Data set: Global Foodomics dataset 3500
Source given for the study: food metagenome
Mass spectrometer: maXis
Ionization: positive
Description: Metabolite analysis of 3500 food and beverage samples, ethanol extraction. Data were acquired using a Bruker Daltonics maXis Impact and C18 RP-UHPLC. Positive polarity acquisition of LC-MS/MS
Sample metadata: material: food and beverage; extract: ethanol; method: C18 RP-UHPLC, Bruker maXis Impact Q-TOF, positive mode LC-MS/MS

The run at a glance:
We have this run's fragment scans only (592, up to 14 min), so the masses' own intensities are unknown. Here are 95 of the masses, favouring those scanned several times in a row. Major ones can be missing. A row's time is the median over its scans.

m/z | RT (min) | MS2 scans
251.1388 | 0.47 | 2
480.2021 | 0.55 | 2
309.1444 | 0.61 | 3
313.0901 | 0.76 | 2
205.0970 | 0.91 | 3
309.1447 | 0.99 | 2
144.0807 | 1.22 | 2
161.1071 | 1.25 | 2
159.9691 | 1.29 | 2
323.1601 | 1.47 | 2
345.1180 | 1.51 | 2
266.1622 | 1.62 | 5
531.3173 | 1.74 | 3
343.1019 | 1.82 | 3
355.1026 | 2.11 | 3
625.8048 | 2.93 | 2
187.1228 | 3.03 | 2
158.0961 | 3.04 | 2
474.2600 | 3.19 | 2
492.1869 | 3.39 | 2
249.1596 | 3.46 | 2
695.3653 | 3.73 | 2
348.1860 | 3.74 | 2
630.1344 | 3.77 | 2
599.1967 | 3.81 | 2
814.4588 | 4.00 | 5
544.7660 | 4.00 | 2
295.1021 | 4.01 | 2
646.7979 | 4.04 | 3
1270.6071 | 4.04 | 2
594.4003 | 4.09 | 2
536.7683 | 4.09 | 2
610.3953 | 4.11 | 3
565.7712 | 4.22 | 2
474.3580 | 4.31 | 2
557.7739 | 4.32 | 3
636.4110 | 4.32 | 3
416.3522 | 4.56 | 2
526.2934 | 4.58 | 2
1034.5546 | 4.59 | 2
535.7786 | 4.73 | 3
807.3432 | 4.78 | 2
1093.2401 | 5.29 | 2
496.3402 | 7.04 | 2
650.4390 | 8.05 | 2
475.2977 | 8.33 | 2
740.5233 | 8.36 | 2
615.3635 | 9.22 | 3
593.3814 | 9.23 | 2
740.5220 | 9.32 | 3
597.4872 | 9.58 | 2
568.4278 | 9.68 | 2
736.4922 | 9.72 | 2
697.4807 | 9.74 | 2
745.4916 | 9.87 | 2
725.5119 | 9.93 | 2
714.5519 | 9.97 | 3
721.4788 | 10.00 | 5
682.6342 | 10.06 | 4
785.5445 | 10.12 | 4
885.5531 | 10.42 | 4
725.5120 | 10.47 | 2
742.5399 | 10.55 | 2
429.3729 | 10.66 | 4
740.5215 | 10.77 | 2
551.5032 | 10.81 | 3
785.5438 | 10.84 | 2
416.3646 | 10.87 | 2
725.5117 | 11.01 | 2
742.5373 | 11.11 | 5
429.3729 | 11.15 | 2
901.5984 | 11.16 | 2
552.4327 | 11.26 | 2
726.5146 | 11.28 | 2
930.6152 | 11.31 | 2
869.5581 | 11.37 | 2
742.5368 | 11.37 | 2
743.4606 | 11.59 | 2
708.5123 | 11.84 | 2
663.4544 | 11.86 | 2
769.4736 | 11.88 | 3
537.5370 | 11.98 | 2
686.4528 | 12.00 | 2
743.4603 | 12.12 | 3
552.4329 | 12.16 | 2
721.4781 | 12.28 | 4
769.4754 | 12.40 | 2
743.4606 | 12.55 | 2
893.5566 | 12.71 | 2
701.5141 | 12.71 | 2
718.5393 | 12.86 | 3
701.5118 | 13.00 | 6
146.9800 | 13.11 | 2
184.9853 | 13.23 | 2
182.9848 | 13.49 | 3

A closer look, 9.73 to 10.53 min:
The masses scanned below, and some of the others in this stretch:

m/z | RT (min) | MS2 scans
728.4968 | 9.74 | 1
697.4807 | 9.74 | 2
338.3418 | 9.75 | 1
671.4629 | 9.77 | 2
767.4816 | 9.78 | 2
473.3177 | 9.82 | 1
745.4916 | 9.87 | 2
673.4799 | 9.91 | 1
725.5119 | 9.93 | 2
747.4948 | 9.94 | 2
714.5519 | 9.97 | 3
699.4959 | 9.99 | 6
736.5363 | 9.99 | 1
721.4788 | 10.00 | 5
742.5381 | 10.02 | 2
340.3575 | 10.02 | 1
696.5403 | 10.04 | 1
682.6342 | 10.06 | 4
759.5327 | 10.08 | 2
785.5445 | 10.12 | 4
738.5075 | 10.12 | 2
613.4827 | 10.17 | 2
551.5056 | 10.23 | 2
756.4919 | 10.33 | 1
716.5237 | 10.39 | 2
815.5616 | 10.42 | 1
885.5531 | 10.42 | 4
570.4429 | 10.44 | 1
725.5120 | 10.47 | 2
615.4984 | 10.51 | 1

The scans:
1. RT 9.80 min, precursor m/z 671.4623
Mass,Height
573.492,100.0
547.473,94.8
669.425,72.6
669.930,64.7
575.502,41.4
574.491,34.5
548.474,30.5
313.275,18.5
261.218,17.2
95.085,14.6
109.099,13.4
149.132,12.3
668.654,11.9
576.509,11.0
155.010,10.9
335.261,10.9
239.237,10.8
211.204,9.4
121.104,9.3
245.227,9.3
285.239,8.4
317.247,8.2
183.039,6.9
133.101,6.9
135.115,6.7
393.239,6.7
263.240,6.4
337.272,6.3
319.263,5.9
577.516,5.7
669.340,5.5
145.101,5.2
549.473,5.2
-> Ion formula C37H68O8P+; adduct and structure open. A better scan would help confirm this.

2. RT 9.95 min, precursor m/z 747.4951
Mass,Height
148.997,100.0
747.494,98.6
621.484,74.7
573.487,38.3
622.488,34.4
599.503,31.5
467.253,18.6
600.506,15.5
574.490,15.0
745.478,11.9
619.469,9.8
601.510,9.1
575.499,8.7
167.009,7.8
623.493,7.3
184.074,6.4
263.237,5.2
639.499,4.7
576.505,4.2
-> Tentatively CCCCCC=CCC=CCCCCCCCC(=O)OCC(COP(=O)(O)OCC)OC(=O)CCCCCCCC=CCC=CCCCCC or a related isomer (C41H73O8P, [M+Na]+). Confidence 0.51. Likely class: Glycerophospholipids.
Fragment ions:
  747.494 C41H73NaO8P+ (precursor)
  639.499 C41H67O5+
  575.499 C35H68NaO4+
  467.253 C23H41NaO6P+
  263.237 C18H31O+
  167.009 C2H9NaO5P+
  148.997 C2H7NaO4P+

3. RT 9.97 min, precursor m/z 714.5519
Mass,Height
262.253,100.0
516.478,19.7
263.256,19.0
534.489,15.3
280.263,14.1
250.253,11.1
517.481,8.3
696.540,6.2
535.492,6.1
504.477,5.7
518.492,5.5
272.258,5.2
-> Tentatively the lipid HexCer 34:2;O3 (C40H75NO9, [M+H]+). Confidence 0.53.
Fragment ions:
  696.540 C40H74NO8+ (H2O lost)
  534.489 C34H64NO3+
  518.492 C34H64NO2+
  516.478 C34H62NO2+
  504.477 C33H62NO2+
  280.263 C18H34NO+
  272.258 C16H34NO2+
  262.253 C18H32N+
  250.253 C17H32N+

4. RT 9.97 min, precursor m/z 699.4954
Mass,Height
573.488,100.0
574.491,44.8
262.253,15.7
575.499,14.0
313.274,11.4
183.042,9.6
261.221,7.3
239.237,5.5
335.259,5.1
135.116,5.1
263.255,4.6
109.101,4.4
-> Tentatively CCC=CCC=CCC=CCCCCCCCC(=O)OC(COC(=O)CCCCCCCCCCCCCCC)COP(=O)(O)OCC or a related isomer (C39H71O8P, [M+H]+). Confidence 0.67. Likely class: Glycerophospholipids.
Fragment ions:
  573.488 C37H65O4+
  335.259 C21H35O3+
  313.274 C19H37O3+
  261.221 C18H29O+
  239.237 C16H31O+
  183.042 C5H12O5P+
  135.116 C10H15+
  109.101 C8H13+

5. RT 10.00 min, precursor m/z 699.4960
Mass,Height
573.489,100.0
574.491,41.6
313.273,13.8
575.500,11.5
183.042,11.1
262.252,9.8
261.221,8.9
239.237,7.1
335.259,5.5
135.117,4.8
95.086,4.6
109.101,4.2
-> Tentatively CCC=CCC=CCC=CCCCCCCCC(=O)OC(COC(=O)CCCCCCCCCCCCCCC)COP(=O)(O)OCC or a related isomer (C39H71O8P, [M+H]+). Confidence 0.68. Likely class: Glycerophospholipids.
Fragment ions:
  573.489 C37H65O4+
  335.259 C21H35O3+
  313.273 C19H37O3+
  261.221 C18H29O+
  239.237 C16H31O+
  183.042 C5H12O5P+
  135.117 C10H15+
  109.101 C8H13+
  95.086 C7H11+

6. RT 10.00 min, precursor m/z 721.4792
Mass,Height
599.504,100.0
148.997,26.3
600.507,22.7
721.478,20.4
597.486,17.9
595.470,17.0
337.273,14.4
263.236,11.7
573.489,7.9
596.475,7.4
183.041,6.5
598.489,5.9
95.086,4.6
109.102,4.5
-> Tentative composition C39H71NaO8P+.

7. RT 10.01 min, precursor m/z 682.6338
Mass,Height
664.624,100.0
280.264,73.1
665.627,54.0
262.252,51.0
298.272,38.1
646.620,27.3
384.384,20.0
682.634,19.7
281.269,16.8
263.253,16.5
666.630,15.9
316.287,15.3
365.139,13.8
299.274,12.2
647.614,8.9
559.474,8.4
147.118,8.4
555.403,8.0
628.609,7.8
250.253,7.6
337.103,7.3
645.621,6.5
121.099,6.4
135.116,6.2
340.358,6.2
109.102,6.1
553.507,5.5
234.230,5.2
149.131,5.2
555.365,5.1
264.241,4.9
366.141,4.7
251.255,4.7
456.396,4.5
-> Ion C42H84NO5+, likely [M+H]+ of C42H83NO5; structure open. Confidence 0.92. Likely class: Sphingolipids. A better scan would help confirm this.
Fragment ions:
  682.634 C42H84NO5+ (precursor)
  664.624 C42H82NO4+ (H2O lost)
  384.384 C24H50NO2+
  340.358 C22H46NO+
  280.264 C18H34NO+
  262.252 C18H32N+
  250.253 C17H32N+
  135.116 C10H15+
  109.102 C8H13+

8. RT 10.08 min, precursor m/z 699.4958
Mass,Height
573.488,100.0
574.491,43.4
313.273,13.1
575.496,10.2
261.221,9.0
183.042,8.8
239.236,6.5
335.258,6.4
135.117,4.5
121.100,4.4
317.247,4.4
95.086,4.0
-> Tentatively CCC=CCC=CCC=CCCCCCCCC(=O)OC(COC(=O)CCCCCCCCCCCCCCC)COP(=O)(O)OCC or a related isomer (C39H71O8P, [M+H]+). Confidence 0.68. Likely class: Glycerophospholipids.
Fragment ions:
  573.488 C37H65O4+
  335.258 C21H35O3+
  317.247 C21H33O2+
  313.273 C19H37O3+
  261.221 C18H29O+
  239.236 C16H31O+
  183.042 C5H12O5P+
  135.117 C10H15+
  121.100 C9H13+
  95.086 C7H11+

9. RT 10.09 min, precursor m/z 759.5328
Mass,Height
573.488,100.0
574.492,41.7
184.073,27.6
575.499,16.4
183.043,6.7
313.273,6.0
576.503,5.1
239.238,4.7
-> Tentative composition C41H77NO9P+. What was isolated is the M+1 isotope of that ion. Confidence 0.54.

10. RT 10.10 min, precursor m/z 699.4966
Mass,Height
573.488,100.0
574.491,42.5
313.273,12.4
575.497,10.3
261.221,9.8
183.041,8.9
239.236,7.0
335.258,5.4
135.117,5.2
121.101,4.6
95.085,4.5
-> Tentatively CCC=CCC=CCC=CCCCCCCCC(=O)OC(COC(=O)CCCCCCCCCCCCCCC)COP(=O)(O)OCC or a related isomer (C39H71O8P, [M+H]+). Confidence 0.68. Likely class: Glycerophospholipids.
Fragment ions:
  573.488 C37H65O4+
  335.258 C21H35O3+
  313.273 C19H37O3+
  261.221 C18H29O+
  239.236 C16H31O+
  183.041 C5H12O5P+
  135.117 C10H15+
  121.101 C9H13+
  95.085 C7H11+

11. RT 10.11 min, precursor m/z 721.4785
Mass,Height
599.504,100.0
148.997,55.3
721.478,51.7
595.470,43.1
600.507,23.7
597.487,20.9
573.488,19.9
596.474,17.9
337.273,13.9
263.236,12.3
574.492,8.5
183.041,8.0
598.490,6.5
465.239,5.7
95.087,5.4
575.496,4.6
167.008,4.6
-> Tentative composition C39H71NaO8P+. Confidence 0.88. Likely class: Glycerophospholipids.
Fragment ions:
  721.478 C39H71NaO8P+ (precursor)
  597.487 C37H66NaO4+
  573.488 C37H65O4+
  465.239 C23H39NaO6P+
  337.273 C21H37O3+
  263.236 C18H31O+
  167.008 C2H9NaO5P+
  148.997 C2H7NaO4P+

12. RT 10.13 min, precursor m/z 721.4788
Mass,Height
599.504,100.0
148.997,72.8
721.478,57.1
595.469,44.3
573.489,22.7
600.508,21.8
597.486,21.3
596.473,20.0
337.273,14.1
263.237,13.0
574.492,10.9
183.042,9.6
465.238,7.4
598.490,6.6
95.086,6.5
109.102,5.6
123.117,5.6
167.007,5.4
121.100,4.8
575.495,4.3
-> Tentative composition C39H71NaO8P+. Confidence 0.88. Likely class: Glycerophospholipids.
Fragment ions:
  721.478 C39H71NaO8P+ (precursor)
  597.486 C37H66NaO4+
  573.489 C37H65O4+
  465.238 C23H39NaO6P+
  337.273 C21H37O3+
  263.237 C18H31O+
  167.007 C2H9NaO5P+
  148.997 C2H7NaO4P+
  123.117 C9H15+
  121.100 C9H13+
  109.102 C8H13+
  95.086 C7H11+

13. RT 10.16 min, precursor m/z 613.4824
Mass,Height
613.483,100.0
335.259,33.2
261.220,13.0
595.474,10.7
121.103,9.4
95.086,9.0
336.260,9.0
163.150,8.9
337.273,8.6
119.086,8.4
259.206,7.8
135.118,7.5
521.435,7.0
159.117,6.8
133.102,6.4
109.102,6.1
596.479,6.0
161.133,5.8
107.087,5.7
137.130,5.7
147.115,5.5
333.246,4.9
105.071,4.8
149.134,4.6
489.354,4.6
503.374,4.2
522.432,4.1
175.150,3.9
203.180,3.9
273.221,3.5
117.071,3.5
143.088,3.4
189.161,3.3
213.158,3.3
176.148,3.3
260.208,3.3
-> Ion C39H65O5+, likely [M+H]+ of C39H64O5; structure open. Confidence 0.90. Likely class: Glycerolipids.
Fragment ions:
  613.483 C39H65O5+ (precursor)
  596.479 C39H64O4+•
  595.474 C39H63O4+ (H2O lost)
  521.435 C36H57O2+ (C3H8O3 lost)
  503.374 C31H51O5+
  337.273 C21H37O3+
  335.259 C21H35O3+
  273.221 C19H29O+
  259.206 C18H27O+
  203.180 C15H23+
  161.133 C12H17+
  159.117 C12H15+
  133.102 C10H13+
  119.086 C9H11+
  117.071 C9H9+
  105.071 C8H9+
  95.086 C7H11+

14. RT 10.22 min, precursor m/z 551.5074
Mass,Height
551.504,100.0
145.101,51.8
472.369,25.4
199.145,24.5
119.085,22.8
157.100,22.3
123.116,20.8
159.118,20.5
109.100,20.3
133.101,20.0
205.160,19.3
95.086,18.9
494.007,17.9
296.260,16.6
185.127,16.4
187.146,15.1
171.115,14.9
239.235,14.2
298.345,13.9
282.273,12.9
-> By mass alone: 145.101 C11H13+, 133.101 C10H13+, 119.085 C9H11+, 95.086 C7H11+. Formula: undetermined. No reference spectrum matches.

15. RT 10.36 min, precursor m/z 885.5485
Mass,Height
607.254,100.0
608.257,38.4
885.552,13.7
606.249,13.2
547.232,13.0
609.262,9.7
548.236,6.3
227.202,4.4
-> Ion C55H73N4O6+, likely [M+H]+ of C55H72N4O6; structure open. Confidence 0.88. Likely class: Tetrapyrroles and derivatives.
Fragment ions:
  885.552 C55H73N4O6+ (precursor)
  607.254 C35H35N4O6+
  606.249 C35H34N4O6+•
  547.232 C33H31N4O4+

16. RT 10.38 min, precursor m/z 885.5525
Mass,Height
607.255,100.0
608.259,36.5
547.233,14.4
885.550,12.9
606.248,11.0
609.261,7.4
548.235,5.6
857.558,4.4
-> Ion C55H73N4O6+, likely [M+H]+ of C55H72N4O6; structure open. Confidence 0.88. Likely class: Tetrapyrroles and derivatives.
Fragment ions:
  885.550 C55H73N4O6+ (precursor)
  857.558 C54H73N4O5+ (CO lost)
  607.255 C35H35N4O6+
  606.248 C35H34N4O6+•
  547.233 C33H31N4O4+

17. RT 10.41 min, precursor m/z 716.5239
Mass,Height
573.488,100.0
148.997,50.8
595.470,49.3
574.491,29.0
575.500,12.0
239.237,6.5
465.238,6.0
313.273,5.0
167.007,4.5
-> Tentatively CCC=CCC=CCC=CCCCCCCCC(=O)OC(COC(=O)CCCCCCCCCCCCCCC)COP(=O)(O)OCC or a related isomer (C39H71O8P, [M+NH4]+). Confidence 0.67.
Fragment ions:
  595.470 C32H68O7P+
  575.500 C37H67O4+
  573.488 C37H65O4+
  313.273 C19H37O3+
  239.237 C16H31O+

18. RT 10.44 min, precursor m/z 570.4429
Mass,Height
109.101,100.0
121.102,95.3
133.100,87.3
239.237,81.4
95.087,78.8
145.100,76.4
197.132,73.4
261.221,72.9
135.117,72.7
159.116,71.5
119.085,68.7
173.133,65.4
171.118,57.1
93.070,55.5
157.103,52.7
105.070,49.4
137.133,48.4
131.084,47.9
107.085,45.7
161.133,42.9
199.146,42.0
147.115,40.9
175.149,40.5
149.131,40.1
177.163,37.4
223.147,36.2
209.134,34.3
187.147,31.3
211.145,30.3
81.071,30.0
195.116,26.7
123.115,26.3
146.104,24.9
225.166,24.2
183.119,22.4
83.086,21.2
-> By mass alone: 173.133 C13H17+, 137.133 C10H17+, 135.117 C10H15+, 121.102 C9H13+, 119.085 C9H11+, 109.101 C8H13+, 107.085 C8H11+, 105.070 C8H9+, 93.070 C7H9+. Formula: undetermined. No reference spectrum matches.

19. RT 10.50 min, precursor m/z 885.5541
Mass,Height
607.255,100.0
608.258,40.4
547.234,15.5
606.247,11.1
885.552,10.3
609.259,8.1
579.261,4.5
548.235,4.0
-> Ion C55H73N4O6+, likely [M+H]+ of C55H72N4O6; structure open. Confidence 0.89. Likely class: Tetrapyrroles and derivatives.
Fragment ions:
  885.552 C55H73N4O6+ (precursor)
  607.255 C35H35N4O6+
  606.247 C35H34N4O6+•
  579.261 C34H35N4O5+
  547.234 C33H31N4O4+

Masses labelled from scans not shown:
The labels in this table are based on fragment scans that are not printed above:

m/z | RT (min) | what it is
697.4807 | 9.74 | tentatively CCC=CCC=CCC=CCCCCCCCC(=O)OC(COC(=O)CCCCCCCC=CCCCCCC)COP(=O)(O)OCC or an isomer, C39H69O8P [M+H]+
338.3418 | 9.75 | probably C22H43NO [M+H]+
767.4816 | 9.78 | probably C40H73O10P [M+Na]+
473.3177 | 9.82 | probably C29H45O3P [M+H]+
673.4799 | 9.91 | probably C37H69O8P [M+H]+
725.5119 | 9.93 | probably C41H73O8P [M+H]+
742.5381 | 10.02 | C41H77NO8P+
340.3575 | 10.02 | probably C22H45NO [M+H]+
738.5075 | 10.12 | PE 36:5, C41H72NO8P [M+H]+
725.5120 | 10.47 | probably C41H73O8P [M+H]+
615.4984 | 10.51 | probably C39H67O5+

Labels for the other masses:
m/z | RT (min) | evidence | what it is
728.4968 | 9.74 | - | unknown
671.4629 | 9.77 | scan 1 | probably C37H68O8P+
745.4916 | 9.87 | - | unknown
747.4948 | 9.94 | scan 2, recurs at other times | tentatively CCCCCC=CCC=CCCCCCCCC(=O)OCC(COP(=O)(O)OCC)OC(=O)CCCCCCCC=CCC=CCCCCC or an isomer, C41H73O8P [M+Na]+ (perhaps background, or a peak's tail)
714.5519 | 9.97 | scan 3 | tentatively HexCer 34:2;O3, C40H75NO9 [M+H]+
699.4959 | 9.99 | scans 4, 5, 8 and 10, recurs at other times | tentatively CCC=CCC=CCC=CCCCCCCCC(=O)OC(COC(=O)CCCCCCCCCCCCCCC)COP(=O)(O)OCC or an isomer, C39H71O8P [M+H]+ (perhaps background, or a peak's tail)
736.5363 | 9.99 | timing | probably [M+Na]+ of the molecule that gives 714.5519 (tentatively HexCer 34:2;O3)
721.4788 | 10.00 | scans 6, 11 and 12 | tentatively C39H71NaO8P+
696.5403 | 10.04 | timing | probably [M+H-H2O]+ of the molecule that gives 714.5519 (tentatively HexCer 34:2;O3)
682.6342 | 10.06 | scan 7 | probably C42H83NO5 [M+H]+
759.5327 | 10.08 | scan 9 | perhaps an isotope peak of C41H77NO9P+
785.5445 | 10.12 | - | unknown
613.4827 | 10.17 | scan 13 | probably C39H64O5 [M+H]+
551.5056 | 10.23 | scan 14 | unknown
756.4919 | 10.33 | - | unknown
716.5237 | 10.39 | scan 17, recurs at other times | tentatively CCC=CCC=CCC=CCCCCCCCC(=O)OC(COC(=O)CCCCCCCCCCCCCCC)COP(=O)(O)OCC or an isomer, C39H71O8P [M+NH4]+ (perhaps background, or a peak's tail)
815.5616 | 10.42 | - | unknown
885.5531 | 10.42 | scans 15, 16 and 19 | probably C55H72N4O6 [M+H]+
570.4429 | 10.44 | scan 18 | unknown

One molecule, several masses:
- At 9.97 min, 3 masses probably come from one molecule, tentatively HexCer 34:2;O3 (C40H75NO9): 714.5519 [M+H]+, 736.5363 [M+Na]+ and 696.5403 [M+H-H2O]+.